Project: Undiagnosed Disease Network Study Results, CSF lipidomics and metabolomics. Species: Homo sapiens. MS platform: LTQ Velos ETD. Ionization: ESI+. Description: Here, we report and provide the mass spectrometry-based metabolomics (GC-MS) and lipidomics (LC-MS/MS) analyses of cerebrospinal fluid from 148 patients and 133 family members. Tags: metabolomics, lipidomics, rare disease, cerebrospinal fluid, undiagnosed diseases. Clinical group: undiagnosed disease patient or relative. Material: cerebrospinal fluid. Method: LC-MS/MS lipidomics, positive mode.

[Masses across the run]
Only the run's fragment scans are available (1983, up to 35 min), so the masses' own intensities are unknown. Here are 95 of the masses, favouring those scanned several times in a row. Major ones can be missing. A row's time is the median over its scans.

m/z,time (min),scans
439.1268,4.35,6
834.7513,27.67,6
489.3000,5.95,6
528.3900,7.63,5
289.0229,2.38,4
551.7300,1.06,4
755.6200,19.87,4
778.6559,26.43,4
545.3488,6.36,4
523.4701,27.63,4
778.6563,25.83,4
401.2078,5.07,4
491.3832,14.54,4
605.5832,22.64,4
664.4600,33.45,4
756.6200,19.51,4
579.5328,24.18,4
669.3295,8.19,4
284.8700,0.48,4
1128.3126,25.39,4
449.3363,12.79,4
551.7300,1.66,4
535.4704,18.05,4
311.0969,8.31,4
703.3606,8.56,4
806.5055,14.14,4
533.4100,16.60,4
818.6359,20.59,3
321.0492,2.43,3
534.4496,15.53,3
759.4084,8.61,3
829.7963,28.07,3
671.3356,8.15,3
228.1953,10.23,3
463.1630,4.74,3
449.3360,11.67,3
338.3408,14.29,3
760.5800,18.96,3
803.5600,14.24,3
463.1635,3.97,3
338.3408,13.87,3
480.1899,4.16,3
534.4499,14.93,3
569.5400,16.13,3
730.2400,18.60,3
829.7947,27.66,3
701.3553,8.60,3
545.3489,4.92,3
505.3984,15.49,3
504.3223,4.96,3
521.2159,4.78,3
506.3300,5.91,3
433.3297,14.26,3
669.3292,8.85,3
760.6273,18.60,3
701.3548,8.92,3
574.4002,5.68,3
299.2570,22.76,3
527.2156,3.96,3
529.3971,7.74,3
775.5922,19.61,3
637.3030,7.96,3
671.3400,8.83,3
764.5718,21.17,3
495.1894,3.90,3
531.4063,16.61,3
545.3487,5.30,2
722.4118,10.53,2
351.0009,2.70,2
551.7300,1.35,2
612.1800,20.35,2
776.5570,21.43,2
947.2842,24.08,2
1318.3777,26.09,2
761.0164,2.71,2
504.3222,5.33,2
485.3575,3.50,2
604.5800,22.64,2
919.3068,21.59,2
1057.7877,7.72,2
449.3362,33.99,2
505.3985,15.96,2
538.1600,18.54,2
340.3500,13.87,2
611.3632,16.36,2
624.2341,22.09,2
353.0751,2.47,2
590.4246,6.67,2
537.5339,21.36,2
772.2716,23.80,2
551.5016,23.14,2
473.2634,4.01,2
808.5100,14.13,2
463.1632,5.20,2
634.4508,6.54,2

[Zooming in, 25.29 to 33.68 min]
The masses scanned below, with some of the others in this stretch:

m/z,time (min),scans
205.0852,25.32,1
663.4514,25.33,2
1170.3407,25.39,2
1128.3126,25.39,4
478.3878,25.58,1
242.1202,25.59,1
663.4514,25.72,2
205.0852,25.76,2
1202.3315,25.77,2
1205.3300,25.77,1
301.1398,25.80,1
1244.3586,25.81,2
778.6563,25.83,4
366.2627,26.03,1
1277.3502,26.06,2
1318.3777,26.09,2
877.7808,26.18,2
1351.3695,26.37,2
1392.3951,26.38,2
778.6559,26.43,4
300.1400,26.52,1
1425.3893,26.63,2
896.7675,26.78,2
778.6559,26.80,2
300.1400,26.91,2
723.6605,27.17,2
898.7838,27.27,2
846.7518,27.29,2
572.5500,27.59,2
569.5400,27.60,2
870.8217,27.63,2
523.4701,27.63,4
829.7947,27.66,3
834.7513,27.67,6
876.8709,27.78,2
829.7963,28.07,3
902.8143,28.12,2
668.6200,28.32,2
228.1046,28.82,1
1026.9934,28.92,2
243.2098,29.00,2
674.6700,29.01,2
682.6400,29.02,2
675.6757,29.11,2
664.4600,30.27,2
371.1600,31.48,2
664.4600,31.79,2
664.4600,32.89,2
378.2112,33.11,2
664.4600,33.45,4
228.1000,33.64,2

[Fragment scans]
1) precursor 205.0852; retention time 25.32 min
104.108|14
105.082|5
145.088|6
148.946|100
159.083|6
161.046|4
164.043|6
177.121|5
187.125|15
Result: Ion formula probably C12H13O3+. This scan alone may not settle the call. Some main peaks are unassigned, so the spectrum may be mixed.

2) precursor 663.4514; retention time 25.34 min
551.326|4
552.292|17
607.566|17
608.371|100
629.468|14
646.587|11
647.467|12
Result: The ion is C42H64O4P+. This scan alone may not settle the call. Some main peaks are unassigned, so the spectrum may be mixed.

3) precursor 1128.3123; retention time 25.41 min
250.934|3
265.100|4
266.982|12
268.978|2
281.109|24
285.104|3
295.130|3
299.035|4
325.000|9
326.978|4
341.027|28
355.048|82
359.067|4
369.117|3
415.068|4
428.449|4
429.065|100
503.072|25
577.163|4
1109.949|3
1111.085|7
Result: Likely siloxane background ion. This scan alone may not settle the call. Confidence 0.93.

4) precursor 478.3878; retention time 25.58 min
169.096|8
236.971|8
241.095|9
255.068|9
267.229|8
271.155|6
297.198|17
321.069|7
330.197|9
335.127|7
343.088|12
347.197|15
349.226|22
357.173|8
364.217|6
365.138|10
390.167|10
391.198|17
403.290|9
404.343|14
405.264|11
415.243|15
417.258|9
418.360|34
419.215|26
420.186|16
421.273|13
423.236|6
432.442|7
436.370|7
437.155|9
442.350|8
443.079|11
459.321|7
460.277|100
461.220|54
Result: Ion formula probably C29H52NO4+. Some main peaks are unassigned, so the spectrum may be mixed.

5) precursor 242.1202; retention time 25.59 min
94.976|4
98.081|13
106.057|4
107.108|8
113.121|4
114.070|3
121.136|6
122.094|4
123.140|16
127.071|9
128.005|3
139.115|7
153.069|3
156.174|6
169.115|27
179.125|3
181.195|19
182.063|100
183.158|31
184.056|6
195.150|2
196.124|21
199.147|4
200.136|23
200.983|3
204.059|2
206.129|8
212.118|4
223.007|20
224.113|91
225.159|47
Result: C12H20NO2S+; most likely C12H19NO2S as [M+H]+. No structure assigned. Some main peaks are unassigned, so the spectrum may be mixed.

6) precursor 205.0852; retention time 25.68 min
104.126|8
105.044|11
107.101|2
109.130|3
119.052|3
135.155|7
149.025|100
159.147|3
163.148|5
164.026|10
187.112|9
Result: The ion is C12H13O3+. This scan alone may not settle the call.

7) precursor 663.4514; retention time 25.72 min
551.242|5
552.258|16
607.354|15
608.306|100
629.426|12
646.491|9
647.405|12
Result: The ion is C42H64O4P+. This scan alone may not settle the call. Some main peaks are unassigned, so the spectrum may be mixed.

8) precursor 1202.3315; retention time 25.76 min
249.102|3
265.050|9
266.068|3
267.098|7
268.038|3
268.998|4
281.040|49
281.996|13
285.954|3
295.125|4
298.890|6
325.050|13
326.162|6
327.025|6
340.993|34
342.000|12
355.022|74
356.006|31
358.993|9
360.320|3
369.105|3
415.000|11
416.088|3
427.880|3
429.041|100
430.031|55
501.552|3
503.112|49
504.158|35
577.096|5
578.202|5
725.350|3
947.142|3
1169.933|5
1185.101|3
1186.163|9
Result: Likely siloxane background ion. This scan alone may not settle the call. Confidence 0.93.

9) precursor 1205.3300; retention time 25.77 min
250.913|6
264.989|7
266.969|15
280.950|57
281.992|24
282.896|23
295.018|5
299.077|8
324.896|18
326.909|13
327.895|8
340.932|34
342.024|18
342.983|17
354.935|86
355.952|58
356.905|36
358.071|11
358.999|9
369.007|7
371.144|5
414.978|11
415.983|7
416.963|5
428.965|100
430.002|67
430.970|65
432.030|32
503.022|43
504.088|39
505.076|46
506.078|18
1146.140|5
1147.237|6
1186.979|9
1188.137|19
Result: Likely siloxane background ion. This scan alone may not settle the call. Confidence 0.93.

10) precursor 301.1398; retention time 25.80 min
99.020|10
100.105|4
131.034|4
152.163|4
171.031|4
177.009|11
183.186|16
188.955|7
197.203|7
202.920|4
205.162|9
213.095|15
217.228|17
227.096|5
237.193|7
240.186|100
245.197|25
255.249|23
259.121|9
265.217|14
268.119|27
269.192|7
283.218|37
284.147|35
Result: The ion is C16H22NaO4+. Another ion of the same compound would help confirm this.

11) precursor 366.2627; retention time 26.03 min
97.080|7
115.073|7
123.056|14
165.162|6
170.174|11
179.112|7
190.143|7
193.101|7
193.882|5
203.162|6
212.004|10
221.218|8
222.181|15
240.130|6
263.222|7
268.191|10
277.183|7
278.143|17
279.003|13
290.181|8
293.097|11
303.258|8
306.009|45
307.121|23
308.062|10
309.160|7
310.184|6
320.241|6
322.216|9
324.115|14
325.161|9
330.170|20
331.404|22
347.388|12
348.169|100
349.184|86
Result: Ion formula probably C21H36NO4+. Some main peaks are unassigned, so the spectrum may be mixed.

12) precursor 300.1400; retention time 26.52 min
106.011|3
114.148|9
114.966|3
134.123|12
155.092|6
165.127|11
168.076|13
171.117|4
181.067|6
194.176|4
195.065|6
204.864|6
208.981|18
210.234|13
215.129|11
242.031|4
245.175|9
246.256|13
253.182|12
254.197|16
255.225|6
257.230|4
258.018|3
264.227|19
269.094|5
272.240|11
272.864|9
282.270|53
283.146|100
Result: Unassigned.

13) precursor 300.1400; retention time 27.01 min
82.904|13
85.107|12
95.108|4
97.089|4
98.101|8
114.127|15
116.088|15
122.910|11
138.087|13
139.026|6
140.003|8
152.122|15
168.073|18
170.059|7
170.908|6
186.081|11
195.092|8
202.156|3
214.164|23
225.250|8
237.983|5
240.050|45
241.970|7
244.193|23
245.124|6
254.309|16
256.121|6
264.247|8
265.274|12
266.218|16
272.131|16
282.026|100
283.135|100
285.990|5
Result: Precursor loses C6H10O5 to 138.087. By mass alone: 114.127 C7H16N+.

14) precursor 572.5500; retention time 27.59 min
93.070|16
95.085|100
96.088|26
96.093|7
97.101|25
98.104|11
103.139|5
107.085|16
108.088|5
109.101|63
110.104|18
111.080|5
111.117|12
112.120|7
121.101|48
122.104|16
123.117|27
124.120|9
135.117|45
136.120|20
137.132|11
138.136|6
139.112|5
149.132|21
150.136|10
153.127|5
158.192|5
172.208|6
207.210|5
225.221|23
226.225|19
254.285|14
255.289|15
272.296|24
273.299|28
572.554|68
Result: By mass alone: 149.132 C11H17+, 137.132 C10H17+, 135.117 C10H15+, 123.117 C9H15+, 121.101 C9H13+, 111.117 C8H15+, 109.101 C8H13+, 107.085 C8H11+, 97.101 C7H13+, 95.085 C7H11+, 93.070 C7H9+.

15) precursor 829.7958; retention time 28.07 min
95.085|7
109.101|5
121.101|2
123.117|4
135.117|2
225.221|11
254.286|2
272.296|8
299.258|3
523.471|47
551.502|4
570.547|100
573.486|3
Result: By mass alone: 109.101 C8H13+, 95.085 C7H11+.

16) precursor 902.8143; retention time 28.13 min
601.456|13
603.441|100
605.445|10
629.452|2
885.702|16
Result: The ion is C57H108NO6+. This scan alone may not settle the call. Some main peaks are unassigned, so the spectrum may be mixed.

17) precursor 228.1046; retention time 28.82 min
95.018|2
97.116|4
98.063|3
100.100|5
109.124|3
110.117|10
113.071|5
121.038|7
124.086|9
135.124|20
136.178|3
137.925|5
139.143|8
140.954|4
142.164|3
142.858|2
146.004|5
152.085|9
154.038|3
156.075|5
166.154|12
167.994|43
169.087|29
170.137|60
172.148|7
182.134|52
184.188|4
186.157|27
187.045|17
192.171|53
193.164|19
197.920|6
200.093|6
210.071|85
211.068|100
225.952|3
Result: Unknown.

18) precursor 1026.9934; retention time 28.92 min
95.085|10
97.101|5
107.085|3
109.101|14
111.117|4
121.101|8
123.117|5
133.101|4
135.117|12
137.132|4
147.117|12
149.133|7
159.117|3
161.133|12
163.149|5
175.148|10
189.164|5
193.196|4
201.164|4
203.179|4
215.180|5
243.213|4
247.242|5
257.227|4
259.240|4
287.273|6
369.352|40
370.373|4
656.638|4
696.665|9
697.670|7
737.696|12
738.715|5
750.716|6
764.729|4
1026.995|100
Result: By mass alone: 161.133 C12H17+, 159.117 C12H15+, 149.133 C11H17+, 147.117 C11H15+, 137.132 C10H17+, 135.117 C10H15+, 133.101 C10H13+, 123.117 C9H15+, 121.101 C9H13+, 111.117 C8H15+, 109.101 C8H13+, 107.085 C8H11+, 97.101 C7H13+, 95.085 C7H11+.

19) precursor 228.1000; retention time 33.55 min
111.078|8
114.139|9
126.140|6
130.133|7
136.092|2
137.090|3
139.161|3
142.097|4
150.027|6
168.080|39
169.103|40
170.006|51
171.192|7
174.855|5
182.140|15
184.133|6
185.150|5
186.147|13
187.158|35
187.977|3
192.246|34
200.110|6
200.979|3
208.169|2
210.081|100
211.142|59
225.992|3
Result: Precursor loses C2H4O2 to 168.080. By mass alone: 130.133 C6H16N3+.

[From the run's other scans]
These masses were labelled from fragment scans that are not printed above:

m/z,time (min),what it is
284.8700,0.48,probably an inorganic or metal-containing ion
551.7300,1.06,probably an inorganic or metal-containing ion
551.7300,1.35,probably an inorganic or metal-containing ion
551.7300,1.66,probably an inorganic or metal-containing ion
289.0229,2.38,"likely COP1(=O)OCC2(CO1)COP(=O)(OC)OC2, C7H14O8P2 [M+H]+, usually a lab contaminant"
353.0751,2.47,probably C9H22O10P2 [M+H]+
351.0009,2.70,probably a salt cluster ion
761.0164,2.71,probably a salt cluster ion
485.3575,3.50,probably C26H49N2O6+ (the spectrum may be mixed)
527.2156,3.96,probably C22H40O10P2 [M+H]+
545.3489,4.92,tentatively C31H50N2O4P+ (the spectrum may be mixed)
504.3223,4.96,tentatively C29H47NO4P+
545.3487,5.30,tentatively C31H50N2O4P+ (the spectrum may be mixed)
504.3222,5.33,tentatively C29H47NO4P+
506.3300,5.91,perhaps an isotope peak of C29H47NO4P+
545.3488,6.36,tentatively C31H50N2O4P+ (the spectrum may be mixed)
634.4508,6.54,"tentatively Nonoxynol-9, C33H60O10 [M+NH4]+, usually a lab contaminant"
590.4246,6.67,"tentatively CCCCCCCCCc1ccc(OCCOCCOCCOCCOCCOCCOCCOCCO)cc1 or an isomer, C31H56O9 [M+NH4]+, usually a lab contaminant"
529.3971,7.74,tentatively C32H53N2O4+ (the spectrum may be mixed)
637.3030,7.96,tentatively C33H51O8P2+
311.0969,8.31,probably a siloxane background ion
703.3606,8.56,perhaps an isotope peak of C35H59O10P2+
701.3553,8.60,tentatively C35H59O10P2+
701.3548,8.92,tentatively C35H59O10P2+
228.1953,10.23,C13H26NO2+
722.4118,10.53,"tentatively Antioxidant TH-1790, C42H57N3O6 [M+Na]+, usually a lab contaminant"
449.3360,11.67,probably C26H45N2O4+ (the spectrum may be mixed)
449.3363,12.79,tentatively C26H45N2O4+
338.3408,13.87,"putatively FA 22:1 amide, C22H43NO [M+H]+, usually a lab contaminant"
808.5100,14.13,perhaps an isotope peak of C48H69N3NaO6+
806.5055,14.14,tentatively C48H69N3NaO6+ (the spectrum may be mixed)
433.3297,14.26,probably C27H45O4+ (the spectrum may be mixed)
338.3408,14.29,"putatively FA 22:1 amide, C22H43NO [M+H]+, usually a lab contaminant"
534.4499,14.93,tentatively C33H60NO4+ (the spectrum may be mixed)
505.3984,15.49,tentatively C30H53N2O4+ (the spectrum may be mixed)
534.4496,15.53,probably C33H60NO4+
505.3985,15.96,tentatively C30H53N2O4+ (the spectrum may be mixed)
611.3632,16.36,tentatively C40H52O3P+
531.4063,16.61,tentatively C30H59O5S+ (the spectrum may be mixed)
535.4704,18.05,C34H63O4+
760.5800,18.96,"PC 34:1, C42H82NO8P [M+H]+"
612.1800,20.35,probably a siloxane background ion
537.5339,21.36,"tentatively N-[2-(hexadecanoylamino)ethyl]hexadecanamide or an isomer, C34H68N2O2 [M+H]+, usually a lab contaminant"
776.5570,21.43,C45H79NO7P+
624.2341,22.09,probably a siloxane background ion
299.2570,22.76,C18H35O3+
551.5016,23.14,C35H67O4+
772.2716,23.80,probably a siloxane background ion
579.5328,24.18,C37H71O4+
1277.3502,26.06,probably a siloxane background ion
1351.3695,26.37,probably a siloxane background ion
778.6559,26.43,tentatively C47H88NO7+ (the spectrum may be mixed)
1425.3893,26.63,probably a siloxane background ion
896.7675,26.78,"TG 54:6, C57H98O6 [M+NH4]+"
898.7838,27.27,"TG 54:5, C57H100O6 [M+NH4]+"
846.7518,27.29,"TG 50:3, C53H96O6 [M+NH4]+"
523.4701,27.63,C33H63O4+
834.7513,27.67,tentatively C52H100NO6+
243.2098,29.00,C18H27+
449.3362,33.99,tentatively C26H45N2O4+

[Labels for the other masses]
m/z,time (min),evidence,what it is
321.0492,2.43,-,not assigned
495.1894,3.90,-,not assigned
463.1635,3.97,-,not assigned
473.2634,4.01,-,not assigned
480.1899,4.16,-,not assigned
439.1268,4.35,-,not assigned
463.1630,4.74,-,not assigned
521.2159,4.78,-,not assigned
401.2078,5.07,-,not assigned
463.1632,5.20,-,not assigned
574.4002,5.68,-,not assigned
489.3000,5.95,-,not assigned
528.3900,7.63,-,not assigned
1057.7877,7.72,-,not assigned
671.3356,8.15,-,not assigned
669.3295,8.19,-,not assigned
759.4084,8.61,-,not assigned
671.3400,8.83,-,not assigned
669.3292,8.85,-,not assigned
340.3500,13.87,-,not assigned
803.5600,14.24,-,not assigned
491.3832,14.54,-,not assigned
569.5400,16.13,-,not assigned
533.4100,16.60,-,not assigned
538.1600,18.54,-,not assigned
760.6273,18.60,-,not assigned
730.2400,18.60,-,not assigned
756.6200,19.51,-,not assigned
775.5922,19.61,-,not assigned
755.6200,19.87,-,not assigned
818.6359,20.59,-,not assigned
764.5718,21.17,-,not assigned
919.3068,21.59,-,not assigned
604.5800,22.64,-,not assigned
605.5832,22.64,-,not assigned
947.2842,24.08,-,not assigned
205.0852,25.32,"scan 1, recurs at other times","tentatively C12H13O3+ (the spectrum may be mixed) (perhaps background, or a peak's tail)"
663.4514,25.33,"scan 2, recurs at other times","probably C42H64O4P+ (the spectrum may be mixed) (perhaps background, or a peak's tail)"
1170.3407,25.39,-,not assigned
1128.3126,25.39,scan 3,probably a siloxane background ion
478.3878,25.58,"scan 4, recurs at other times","tentatively C29H52NO4+ (the spectrum may be mixed) (perhaps background, or a peak's tail)"
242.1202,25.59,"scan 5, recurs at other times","probably C12H19NO2S [M+H]+ (the spectrum may be mixed) (perhaps background, or a peak's tail)"
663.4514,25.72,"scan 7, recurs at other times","probably C42H64O4P+ (the spectrum may be mixed) (perhaps background, or a peak's tail)"
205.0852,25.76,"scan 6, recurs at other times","probably C12H13O3+ (perhaps background, or a peak's tail)"
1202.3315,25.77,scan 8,probably a siloxane background ion
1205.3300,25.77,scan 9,probably a siloxane background ion
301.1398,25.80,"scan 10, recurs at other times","probably C16H22NaO4+ (perhaps background, or a peak's tail)"
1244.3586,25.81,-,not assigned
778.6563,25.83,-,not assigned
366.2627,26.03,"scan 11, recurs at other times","tentatively C21H36NO4+ (the spectrum may be mixed) (perhaps background, or a peak's tail)"
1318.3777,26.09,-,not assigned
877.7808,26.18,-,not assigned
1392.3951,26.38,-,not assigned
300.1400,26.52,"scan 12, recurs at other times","not assigned (perhaps background, or a peak's tail)"
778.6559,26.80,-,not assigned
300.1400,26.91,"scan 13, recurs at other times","not assigned (perhaps background, or a peak's tail)"
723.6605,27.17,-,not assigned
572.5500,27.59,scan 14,not assigned
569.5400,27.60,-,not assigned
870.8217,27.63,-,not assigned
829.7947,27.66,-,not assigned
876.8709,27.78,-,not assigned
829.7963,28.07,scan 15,not assigned
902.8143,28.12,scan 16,probably C57H108NO6+ (the spectrum may be mixed)
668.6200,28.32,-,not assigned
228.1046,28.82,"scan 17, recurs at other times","not assigned (perhaps background, or a peak's tail)"
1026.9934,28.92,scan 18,not assigned
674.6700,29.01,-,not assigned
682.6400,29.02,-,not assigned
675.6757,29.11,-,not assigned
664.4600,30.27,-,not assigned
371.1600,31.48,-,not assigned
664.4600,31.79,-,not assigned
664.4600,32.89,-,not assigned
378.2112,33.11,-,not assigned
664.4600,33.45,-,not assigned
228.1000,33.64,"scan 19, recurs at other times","not assigned (perhaps background, or a peak's tail)"